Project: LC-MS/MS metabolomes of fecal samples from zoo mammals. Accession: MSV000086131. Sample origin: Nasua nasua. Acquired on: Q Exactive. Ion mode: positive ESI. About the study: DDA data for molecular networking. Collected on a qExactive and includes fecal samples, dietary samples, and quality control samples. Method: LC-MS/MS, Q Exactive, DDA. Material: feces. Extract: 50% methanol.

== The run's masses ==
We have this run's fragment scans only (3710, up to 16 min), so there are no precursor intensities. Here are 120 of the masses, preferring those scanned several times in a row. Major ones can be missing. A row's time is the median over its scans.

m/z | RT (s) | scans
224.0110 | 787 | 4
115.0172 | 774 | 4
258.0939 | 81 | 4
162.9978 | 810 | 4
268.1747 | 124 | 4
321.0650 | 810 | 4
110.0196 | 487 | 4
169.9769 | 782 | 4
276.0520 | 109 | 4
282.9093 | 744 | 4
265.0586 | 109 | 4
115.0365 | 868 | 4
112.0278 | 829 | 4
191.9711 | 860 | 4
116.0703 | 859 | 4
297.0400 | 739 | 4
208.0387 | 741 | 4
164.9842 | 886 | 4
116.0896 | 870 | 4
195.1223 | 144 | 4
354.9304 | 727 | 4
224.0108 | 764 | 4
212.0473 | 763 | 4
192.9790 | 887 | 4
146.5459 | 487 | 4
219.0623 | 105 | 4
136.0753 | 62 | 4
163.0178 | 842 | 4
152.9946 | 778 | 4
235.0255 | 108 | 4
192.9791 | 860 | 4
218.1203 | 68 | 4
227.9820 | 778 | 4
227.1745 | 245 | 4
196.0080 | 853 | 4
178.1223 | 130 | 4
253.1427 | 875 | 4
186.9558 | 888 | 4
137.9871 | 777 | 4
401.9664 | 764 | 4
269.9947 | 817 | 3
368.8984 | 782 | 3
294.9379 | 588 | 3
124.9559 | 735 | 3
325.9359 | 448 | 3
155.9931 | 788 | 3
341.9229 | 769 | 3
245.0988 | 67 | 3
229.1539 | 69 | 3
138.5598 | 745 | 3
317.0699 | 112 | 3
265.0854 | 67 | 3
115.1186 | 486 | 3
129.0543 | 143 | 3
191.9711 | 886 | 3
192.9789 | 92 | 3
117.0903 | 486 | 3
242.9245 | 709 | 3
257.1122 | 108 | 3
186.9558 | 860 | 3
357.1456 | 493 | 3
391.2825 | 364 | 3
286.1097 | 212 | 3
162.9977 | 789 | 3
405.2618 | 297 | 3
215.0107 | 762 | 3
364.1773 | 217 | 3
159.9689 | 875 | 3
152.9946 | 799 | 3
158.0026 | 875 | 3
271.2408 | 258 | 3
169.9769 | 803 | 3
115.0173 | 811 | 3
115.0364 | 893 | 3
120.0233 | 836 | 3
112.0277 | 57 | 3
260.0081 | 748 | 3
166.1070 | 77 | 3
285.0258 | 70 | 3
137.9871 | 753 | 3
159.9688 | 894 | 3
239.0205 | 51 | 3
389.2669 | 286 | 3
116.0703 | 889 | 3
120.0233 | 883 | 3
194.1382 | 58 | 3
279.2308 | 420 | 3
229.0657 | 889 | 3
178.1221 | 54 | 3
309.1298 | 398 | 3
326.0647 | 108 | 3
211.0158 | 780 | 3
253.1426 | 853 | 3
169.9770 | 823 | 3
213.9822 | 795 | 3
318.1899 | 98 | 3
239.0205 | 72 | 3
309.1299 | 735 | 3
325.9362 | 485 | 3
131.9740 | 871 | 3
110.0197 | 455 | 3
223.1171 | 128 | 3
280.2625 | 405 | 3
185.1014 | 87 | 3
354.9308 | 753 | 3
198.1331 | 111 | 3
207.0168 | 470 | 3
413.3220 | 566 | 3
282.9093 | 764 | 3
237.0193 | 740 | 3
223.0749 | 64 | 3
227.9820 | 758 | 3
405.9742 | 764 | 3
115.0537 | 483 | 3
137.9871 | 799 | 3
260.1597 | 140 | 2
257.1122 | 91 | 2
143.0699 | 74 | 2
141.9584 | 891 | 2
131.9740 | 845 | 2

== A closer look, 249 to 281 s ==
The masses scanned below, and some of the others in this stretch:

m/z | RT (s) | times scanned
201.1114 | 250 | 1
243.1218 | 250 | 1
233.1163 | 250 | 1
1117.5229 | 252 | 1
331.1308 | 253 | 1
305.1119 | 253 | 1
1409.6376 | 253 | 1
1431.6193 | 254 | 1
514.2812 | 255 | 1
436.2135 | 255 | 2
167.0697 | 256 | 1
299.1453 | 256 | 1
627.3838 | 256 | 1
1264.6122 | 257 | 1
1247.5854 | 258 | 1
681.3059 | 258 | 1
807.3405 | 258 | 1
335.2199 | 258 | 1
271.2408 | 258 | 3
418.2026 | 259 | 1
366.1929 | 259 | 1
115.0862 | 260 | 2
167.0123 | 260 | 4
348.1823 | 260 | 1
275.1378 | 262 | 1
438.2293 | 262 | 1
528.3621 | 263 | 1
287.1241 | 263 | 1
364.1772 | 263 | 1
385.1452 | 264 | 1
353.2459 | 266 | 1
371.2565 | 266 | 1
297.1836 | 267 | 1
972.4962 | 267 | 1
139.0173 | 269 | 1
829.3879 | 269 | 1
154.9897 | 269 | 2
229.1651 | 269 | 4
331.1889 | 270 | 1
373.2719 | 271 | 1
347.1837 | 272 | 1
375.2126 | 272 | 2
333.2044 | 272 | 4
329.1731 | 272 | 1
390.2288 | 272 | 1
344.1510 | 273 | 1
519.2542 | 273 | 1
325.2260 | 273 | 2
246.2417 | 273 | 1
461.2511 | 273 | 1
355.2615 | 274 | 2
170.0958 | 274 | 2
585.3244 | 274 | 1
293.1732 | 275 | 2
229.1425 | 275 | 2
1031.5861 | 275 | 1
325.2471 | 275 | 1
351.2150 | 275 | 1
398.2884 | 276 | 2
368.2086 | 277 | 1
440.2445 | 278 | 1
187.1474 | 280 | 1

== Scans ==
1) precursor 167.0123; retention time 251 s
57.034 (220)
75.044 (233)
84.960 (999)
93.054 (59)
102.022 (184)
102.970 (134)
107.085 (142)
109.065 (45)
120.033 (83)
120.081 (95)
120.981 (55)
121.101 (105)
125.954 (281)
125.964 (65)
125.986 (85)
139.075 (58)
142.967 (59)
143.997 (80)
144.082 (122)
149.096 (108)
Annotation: Likely inorganic or metal-containing ion. This scan alone may not settle the call. Estimated probability 0.78.

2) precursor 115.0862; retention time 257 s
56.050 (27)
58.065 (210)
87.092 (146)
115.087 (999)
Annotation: Tentatively 1,3-Dimethyl-2-imidazolidinone, CN1CCN(C)C1=O (C5H10N2O, [M+H]+). Estimated probability 0.68.
Fragment ions:
  56.050 C3H6N+ (C2H5NO lost)
  58.065 C3H8N+ (C2H3NO lost)
  87.092 C4H11N2+ (CO lost)
  115.087 C5H11N2O+ (precursor)
Possible structures for C5H10N2O [M+H]+ (probability):
  1,3-Dimethyl-2-imidazolidinone, CN1CCN(C)C1=O (0.68)
  1-methylpiperazin-2-one, CN1CCNCC1=O (0.07)
  none of these (0.25)

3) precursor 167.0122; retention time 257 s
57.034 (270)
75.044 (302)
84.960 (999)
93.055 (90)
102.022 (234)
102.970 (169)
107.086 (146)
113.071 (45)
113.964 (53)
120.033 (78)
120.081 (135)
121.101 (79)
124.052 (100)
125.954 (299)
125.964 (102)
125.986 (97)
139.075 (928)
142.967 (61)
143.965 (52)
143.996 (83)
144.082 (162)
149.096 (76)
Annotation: Likely inorganic or metal-containing ion. This scan alone may not settle the call. Estimated probability 0.78.

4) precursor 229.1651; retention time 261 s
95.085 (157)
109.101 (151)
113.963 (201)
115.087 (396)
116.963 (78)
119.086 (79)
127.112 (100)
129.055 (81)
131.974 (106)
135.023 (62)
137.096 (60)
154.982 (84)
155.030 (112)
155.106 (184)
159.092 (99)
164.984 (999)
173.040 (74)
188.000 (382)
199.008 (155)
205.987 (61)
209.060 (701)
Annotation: Ion formula C10H21N4O2+; adduct and structure open. This scan alone may not settle the call. Much of the strong signal is not assigned to this ion.

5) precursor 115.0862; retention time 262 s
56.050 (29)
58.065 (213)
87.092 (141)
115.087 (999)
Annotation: Ion formula C5H11N2O+; adduct and structure open. Possibly formed in the source. Estimated probability 1.00.
Fragment ions:
  56.050 C3H6N+ (C2H5NO lost)
  58.065 C3H8N+ (C2H3NO lost)
  87.092 C4H11N2+ (CO lost)
  115.087 C5H11N2O+ (precursor)

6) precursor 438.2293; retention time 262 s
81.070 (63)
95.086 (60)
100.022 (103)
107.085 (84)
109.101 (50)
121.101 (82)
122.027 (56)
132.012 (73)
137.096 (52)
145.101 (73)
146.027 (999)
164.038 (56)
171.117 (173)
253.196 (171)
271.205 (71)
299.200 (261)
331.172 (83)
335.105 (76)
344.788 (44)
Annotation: Ion formula probably C23H36NO5S+. Estimated probability 0.56.
Fragment ions:
  81.070 C6H9+
  95.086 C7H11+
  100.022 C4H6NS+
  107.085 C8H11+
  109.101 C8H13+
  121.101 C9H13+
  122.027 C3H8NO2S+
  132.012 C4H6NO2S+
  137.096 C9H13O+
  145.101 C11H13+
  146.027 C5H8NO2S+
  164.038 C5H10NO3S+
  171.117 C13H15+
  253.196 C19H25+
  271.205 C19H27O+
  299.200 C20H27O2+
  331.172 C20H27O2S+

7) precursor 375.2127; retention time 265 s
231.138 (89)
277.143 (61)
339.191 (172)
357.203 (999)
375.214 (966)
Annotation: Ion C20H32NaO5+, likely [M+Na]+ of C20H32O5; structure open. Estimated probability 0.98.
Fragment ions:
  231.138 C15H19O2+
  277.143 C16H21O4+
  357.203 C20H30NaO4+ (H2O lost)
  375.214 C20H32NaO5+ (precursor)
Possible structures for C20H32O5 [M+Na]+ (probability):
  PGI2, CCCCCC(O)C=CC1C(O)CC2OC(=CCCCC(=O)O)CC21 (0.22)
  15-keto Prostaglandin E1, CCCCCC(=O)C=CC1C(O)CC(=O)C1CCCCCCC(=O)O (0.21)
  Prostaglandin H2, CCCCCC(O)C=CC1C2CC(OO2)C1CC=CCCCC(=O)O (0.04)
  none of these (0.53)

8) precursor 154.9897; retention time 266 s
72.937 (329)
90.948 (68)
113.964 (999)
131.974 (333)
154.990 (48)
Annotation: Likely inorganic or metal-containing ion. Estimated probability 0.80.

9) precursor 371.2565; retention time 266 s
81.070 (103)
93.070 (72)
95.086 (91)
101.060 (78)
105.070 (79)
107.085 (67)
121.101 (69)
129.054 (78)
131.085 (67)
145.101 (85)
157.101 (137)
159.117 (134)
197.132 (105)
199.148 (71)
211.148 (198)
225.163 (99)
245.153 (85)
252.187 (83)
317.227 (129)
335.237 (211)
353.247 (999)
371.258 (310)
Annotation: Ion formula C24H35O3+; adduct and structure open. Estimated probability 1.00. Class: Steroids and steroid derivatives.
Fragment ions:
  81.070 C6H9+
  93.070 C7H9+
  95.086 C7H11+
  101.060 C5H9O2+
  105.070 C8H9+
  107.085 C8H11+
  121.101 C9H13+
  129.054 C6H9O3+
  131.085 C10H11+
  145.101 C11H13+
  157.101 C12H13+
  159.117 C12H15+
  197.132 C15H17+
  199.148 C15H19+
  211.148 C16H19+
  225.163 C17H21+
  245.153 C16H21O2+
  317.227 C24H29+ (3 H2O lost)
  335.237 C24H31O+ (2 H2O lost)
  353.247 C24H33O2+ (H2O lost)
  371.258 C24H35O3+ (precursor)

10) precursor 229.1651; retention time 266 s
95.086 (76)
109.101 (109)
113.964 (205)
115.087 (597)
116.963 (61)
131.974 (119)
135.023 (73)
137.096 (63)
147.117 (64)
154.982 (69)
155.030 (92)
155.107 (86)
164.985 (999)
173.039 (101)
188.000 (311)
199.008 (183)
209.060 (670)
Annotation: Ion formula C10H21N4O2+; adduct and structure open. This scan alone may not settle the call. Much of the strong signal is not assigned to this ion.

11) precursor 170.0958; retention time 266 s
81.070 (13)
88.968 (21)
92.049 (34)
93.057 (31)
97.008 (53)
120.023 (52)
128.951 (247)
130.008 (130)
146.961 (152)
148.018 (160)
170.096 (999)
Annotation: Ion formula probably C12H12N+.

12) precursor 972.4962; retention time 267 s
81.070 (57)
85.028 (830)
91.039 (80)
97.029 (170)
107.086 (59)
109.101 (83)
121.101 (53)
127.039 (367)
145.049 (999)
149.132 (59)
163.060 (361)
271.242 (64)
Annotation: Fragments with one fitting formula: 163.060 C6H11O5+, 149.132 C11H17+, 145.049 C6H9O4+, 127.039 C6H7O3+, 121.101 C9H13+, 109.101 C8H13+, 107.086 C8H11+, 97.029 C5H5O2+, 91.039 C3H7O3+, 85.028 C4H5O2+, 81.070 C6H9+. Often a marker: 163.060 (hexose oxonium); isomers are possible.

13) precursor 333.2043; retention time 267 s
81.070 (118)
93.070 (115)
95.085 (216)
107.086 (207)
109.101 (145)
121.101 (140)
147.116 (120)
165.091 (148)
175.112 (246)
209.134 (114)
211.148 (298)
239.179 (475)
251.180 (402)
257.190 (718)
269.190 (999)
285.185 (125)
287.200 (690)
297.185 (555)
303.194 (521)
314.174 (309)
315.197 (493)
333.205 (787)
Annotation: Ion formula C20H29O4+; adduct and structure open. Estimated probability 1.00.
Fragment ions:
  81.070 C6H9+
  93.070 C7H9+
  95.085 C7H11+
  107.086 C8H11+
  109.101 C8H13+
  121.101 C9H13+
  147.116 C11H15+
  165.091 C10H13O2+
  175.112 C12H15O+
  211.148 C16H19+
  239.179 C18H23+ (C2H6O4 lost)
  251.180 C19H23+
  257.190 C18H25O+ (C2H4O3 lost)
  269.190 C19H25O+ (CH2O2 + H2O lost)
  285.185 C19H25O2+ (CH4O2 lost)
  287.200 C19H27O2+ (CH2O2 lost)
  297.185 C20H25O2+ (2 H2O lost)
  333.205 C20H29O4+ (precursor)

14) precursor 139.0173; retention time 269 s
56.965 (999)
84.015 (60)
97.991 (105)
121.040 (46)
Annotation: Likely calcium adduct ion: CaC4H7N2O+. Estimated probability 0.92.

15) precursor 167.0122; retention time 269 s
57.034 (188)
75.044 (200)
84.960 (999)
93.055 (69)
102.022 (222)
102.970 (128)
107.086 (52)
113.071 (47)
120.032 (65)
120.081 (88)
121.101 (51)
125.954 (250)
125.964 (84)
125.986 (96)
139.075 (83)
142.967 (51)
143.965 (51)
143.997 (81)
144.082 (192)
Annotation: Likely calcium adduct ion: CaC5H7N2O2+. Estimated probability 0.60.

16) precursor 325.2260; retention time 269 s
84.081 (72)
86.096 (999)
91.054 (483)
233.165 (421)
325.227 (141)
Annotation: Putatively Denatonium (C21H29N2O, [M]+): CC[N+](CC)(CC(=O)Nc1c(C)cccc1C)Cc1ccccc1. Belongs to Organic acids and derivatives / Carboxylic acids and derivatives.
Fragment ions:
  84.081 C5H10N+
  86.096 C5H12N+
  91.054 C7H7+ benzyl/tropylium
  233.165 C14H21N2O+ (C7H8 lost)
  325.227 C21H29N2O+ (precursor)

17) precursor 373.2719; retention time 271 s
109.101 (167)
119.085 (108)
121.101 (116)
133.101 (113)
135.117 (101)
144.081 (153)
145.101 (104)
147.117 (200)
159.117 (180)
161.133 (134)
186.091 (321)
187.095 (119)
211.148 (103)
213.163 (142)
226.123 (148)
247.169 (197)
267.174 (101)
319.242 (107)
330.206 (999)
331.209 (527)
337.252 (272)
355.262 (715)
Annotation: Ion formula C24H37O3+; adduct and structure open. Estimated probability 0.97. Class: Steroids and steroid derivatives.
Fragment ions:
  109.101 C8H13+
  119.085 C9H11+
  121.101 C9H13+
  133.101 C10H13+
  135.117 C10H15+
  145.101 C11H13+
  147.117 C11H15+
  159.117 C12H15+
  161.133 C12H17+
  211.148 C16H19+
  213.163 C16H21+
  247.169 C16H23O2+
  319.242 C24H31+ (3 H2O lost)
  337.252 C24H33O+ (2 H2O lost)
  355.262 C24H35O2+ (H2O lost)

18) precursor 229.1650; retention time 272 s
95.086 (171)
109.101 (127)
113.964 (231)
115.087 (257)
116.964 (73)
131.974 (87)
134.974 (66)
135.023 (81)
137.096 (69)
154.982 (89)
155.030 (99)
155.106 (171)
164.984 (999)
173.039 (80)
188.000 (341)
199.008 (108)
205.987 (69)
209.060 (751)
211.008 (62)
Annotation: Ion formula C10H21N4O2+; adduct and structure open. This scan alone may not settle the call. Much of the strong signal is not assigned to this ion.

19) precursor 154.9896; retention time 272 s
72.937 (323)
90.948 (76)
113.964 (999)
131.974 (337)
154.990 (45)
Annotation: Likely inorganic or metal-containing ion. Estimated probability 0.80.

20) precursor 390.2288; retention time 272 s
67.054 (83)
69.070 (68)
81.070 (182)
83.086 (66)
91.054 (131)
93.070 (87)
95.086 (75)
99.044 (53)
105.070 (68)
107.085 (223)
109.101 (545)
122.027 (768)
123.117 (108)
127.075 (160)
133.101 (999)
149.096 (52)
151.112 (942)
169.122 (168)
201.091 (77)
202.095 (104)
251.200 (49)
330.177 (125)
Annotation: Tentative formulas, best first: C19H36NO5S+, score 0.73. If right, neutral C19H35NO5S, [M+H]+. If C19H36NO5S+: assigned product ions: 251.200 C16H27O2+, 201.091 C13H13O2+, 169.122 C10H17O2+, 151.112 C10H15O+, 149.096 C10H13O+, 133.101 C10H13+, 127.075 C7H11O2+, 123.117 C9H15+, 122.027 C3H8NO2S+, 109.101 C8H13+, 107.085 C8H11+, 105.070 C8H9+, 99.044 C5H7O2+, 95.086 C7H11+, 93.070 C7H9+, 91.054 C7H7+, 83.086 C6H11+, 81.070 C6H9+, 69.070 C5H9+, 67.054 C5H7+.

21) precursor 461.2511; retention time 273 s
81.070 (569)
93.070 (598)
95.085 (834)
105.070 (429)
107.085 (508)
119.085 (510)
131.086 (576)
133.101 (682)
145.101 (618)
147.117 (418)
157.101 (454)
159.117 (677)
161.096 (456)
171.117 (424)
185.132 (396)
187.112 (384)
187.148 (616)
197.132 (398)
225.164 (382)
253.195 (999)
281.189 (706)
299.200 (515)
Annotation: Ion formula probably C26H37O7+. Estimated probability 0.53.
Fragment ions:
  81.070 C6H9+
  93.070 C7H9+
  95.085 C7H11+
  105.070 C8H9+
  107.085 C8H11+
  119.085 C9H11+
  131.086 C10H11+
  133.101 C10H13+
  145.101 C11H13+
  147.117 C11H15+
  157.101 C12H13+
  159.117 C12H15+
  161.096 C11H13O+
  171.117 C13H15+
  185.132 C14H17+
  187.112 C13H15O+
  187.148 C14H19+
  197.132 C15H17+
  225.164 C17H21+
  253.195 C19H25+
  281.189 C20H25O+
  299.200 C20H27O2+

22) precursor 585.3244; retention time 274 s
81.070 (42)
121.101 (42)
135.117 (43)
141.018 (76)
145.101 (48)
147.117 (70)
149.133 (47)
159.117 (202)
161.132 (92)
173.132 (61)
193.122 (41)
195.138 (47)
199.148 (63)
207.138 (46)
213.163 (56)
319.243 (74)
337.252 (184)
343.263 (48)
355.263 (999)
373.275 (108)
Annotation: Ion C30H49O11+, likely [M+H]+ of C30H48O11; structure open. Estimated probability 0.70. Class: Steroids and steroid derivatives.
Fragment ions:
  81.070 C6H9+
  121.101 C9H13+
  135.117 C10H15+
  141.018 C6H5O4+
  145.101 C11H13+
  147.117 C11H15+
  149.133 C11H17+
  159.117 C12H15+
  161.132 C12H17+
  173.132 C13H17+
  193.122 C12H17O2+
  195.138 C12H19O2+
  199.148 C15H19+
  207.138 C13H19O2+
  213.163 C16H21+
  319.243 C24H31+
  343.263 C23H35O2+
  355.263 C24H35O2+
  373.275 C24H37O3+
Possible structures for C30H48O11 [M+H]+ (probability):
  hyocholate 6-O-(beta-glucuronate), CC(CCC(=O)O)C1CCC2C3C(O)C(OC4OC(C(=O)O)C(O)C(O)C4O)C4CC(O)CCC4(C)C3CCC12C (0.08)
  CC(CCC(=O)O)C1CCC2C3C(OC4OC(C(=O)O)C(O)C(O)C4O)C(O)C4CC(O)CCC4(C)C3CCC12C (0.06)
  none of these (0.86)

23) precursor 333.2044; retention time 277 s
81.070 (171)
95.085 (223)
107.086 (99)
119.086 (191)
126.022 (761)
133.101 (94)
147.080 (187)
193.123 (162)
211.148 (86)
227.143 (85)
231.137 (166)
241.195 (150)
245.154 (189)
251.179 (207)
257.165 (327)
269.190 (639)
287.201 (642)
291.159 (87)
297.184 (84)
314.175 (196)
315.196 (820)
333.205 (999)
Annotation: Ion C20H29O4+, likely [M+H]+ of C20H28O4; structure open. Estimated probability 0.92.
Fragment ions:
  81.070 C6H9+
  95.085 C7H11+
  107.086 C8H11+
  119.086 C9H11+
  133.101 C10H13+
  147.080 C10H11O+
  193.123 C12H17O2+
  211.148 C16H19+
  227.143 C16H19O+
  231.137 C15H19O2+
  241.195 C18H25+ (C2H4O4 lost)
  245.154 C16H21O2+ (C4H8O2 lost)
  251.179 C19H23+
  269.190 C19H25O+ (CH2O2 + H2O lost)
  287.201 C19H27O2+ (CH2O2 lost)
  291.159 C17H23O4+ (C3H6 lost)
  297.184 C20H25O2+ (2 H2O lost)
  315.196 C20H27O3+ (H2O lost)
  333.205 C20H29O4+ (precursor)
Possible structures for C20H28O4 [M+H]+ (probability):
  C=C1C(=O)C23CCC4C(C)(C(=O)O)CCCC4(C)C2CCC1(O)C3 (0.06)
  9-Hydroxy-15-oxokaur-16-en-19-oic acid, C=C1C(=O)C23CCC4C(C)(C(=O)O)CCCC4(C)C2(O)CCC1C3 (0.06)
  C=C1C(=O)C23CCC4C(C)(C(=O)O)CCCC4(C)C2C(O)CC1C3 (0.05)
  none of these (0.83)

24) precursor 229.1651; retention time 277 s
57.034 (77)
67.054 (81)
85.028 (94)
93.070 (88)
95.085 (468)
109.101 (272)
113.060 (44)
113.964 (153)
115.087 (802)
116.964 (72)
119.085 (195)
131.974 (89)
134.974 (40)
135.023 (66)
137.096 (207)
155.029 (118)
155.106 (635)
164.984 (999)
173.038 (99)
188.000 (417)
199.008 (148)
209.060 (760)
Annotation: Ion formula C10H21N4O2+; adduct and structure open. This scan alone may not settle the call.

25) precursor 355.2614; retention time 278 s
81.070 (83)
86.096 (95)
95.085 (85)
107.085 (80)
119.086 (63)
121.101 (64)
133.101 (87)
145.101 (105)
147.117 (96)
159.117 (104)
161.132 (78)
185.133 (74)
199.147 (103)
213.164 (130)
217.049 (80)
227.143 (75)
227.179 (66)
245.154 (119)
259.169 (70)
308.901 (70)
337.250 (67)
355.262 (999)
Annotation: Fragments with one fitting formula: 161.132 C12H17+, 159.117 C12H15+, 147.117 C11H15+, 145.101 C11H13+, 133.101 C10H13+, 121.101 C9H13+, 119.086 C9H11+, 107.085 C8H11+, 95.085 C7H11+, 86.096 C5H12N+, 81.070 C6H9+. Often a marker: 86.096 (leucine or isoleucine immonium); isomers are possible.

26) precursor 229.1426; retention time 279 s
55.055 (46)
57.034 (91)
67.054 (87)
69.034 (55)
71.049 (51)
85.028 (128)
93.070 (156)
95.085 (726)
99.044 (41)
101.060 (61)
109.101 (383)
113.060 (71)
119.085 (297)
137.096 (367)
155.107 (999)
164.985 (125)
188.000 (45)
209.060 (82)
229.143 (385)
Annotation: Ion C12H21O4+, likely [M+H]+ of C12H20O4; structure open. Estimated probability 0.94.
Fragment ions:
  55.055 C4H7+
  57.034 C3H5O+
  67.054 C5H7+
  69.034 C4H5O+
  71.049 C4H7O+
  85.028 C4H5O2+
  93.070 C7H9+
  95.085 C7H11+
  99.044 C5H7O2+
  101.060 C5H9O2+
  109.101 C8H13+
  113.060 C6H9O2+
  119.085 C9H11+
  137.096 C9H13O+ (C3H8O3 lost)
  155.107 C9H15O2+ (C3H6O2 lost)
  229.143 C12H21O4+ (precursor)

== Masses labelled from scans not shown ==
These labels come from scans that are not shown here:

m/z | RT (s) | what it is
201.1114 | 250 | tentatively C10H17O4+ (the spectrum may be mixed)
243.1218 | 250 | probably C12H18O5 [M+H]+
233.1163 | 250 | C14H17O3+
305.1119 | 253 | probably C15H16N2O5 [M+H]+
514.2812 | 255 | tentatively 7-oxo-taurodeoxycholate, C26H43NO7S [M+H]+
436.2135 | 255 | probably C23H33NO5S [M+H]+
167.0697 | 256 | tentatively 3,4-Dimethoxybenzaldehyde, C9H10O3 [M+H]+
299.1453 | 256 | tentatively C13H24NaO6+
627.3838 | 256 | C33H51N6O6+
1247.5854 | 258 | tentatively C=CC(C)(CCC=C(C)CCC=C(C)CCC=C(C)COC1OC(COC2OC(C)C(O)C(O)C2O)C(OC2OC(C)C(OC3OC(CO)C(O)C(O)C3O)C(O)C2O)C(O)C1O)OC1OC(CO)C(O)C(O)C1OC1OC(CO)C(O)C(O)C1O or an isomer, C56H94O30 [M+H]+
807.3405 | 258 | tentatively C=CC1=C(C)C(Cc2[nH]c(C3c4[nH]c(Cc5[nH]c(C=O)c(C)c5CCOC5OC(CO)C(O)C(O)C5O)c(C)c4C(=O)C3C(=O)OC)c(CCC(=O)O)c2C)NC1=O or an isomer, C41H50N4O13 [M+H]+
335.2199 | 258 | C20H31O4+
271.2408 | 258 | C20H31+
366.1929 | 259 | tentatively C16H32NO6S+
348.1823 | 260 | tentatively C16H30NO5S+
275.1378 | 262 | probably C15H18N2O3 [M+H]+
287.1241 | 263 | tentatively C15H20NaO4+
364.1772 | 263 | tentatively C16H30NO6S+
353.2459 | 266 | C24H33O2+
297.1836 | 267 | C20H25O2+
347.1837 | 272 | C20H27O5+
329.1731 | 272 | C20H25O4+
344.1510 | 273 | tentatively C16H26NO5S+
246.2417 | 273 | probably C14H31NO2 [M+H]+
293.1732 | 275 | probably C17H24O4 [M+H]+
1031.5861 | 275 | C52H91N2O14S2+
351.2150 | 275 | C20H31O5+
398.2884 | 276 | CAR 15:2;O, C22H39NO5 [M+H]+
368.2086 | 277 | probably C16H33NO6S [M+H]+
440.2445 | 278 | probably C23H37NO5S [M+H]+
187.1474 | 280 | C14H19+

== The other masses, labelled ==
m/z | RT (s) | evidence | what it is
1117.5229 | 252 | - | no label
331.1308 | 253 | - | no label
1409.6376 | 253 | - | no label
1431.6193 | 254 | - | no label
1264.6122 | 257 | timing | probably [M+NH4]+ of the molecule that gives 1247.5854 (C56H94O30)
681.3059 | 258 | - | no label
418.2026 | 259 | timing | probably [M+H-H2O]+ of the molecule that gives 436.2135 (C23H33NO5S)
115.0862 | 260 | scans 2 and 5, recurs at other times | tentatively 1,3-Dimethyl-2-imidazolidinone, C5H10N2O [M+H]+ (perhaps background, or a peak's tail)
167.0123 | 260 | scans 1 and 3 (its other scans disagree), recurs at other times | probably an inorganic or metal-containing ion (perhaps background, or a peak's tail)
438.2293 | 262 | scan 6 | tentatively C23H36NO5S+
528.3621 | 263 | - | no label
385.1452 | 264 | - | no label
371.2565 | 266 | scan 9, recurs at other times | C24H35O3+ (perhaps background, or a peak's tail)
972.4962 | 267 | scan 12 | no label
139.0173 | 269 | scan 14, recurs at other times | probably a calcium adduct ion (perhaps background, or a peak's tail)
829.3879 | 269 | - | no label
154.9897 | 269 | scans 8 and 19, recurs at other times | probably an inorganic or metal-containing ion (perhaps background, or a peak's tail)
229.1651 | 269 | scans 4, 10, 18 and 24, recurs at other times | probably C10H21N4O2+ (the spectrum may be mixed) (perhaps background, or a peak's tail)
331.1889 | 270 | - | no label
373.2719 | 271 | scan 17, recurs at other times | C24H37O3+ (perhaps background, or a peak's tail)
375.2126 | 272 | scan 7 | probably C20H32O5 [M+Na]+
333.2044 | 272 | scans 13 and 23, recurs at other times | probably C20H28O4 [M+H]+ (perhaps background, or a peak's tail)
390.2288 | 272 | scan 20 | no label
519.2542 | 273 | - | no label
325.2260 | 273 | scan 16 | putatively Denatonium, C21H29N2O [M]+, usually a lab contaminant
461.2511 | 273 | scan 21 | tentatively C26H37O7+
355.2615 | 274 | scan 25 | no label
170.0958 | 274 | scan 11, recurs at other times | tentatively C12H12N+ (perhaps background, or a peak's tail)
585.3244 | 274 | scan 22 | probably C30H48O11 [M+H]+
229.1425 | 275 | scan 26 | probably C12H20O4 [M+H]+
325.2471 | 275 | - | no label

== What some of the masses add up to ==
- At 255 s, 2 masses probably come from one molecule, C23H33NO5S: 436.2135 [M+H]+ and 418.2026 [M+H-H2O]+.
- At 258 s, 2 masses probably come from one molecule, tentatively C=CC(C)(CCC=C(C)CCC=C(C)CCC=C(C)COC1OC(COC2OC(C)C(O)C(O)C2O)C(OC2OC(C)C(OC3OC(CO)C(O)C(O)C3O)C(O)C2O)C(O)C1O)OC1OC(CO)C(O)C(O)C1OC1OC(CO)C(O)C(O)C1O or an isomer (C56H94O30): 1247.5854 [M+H]+ and 1264.6122 [M+NH4]+.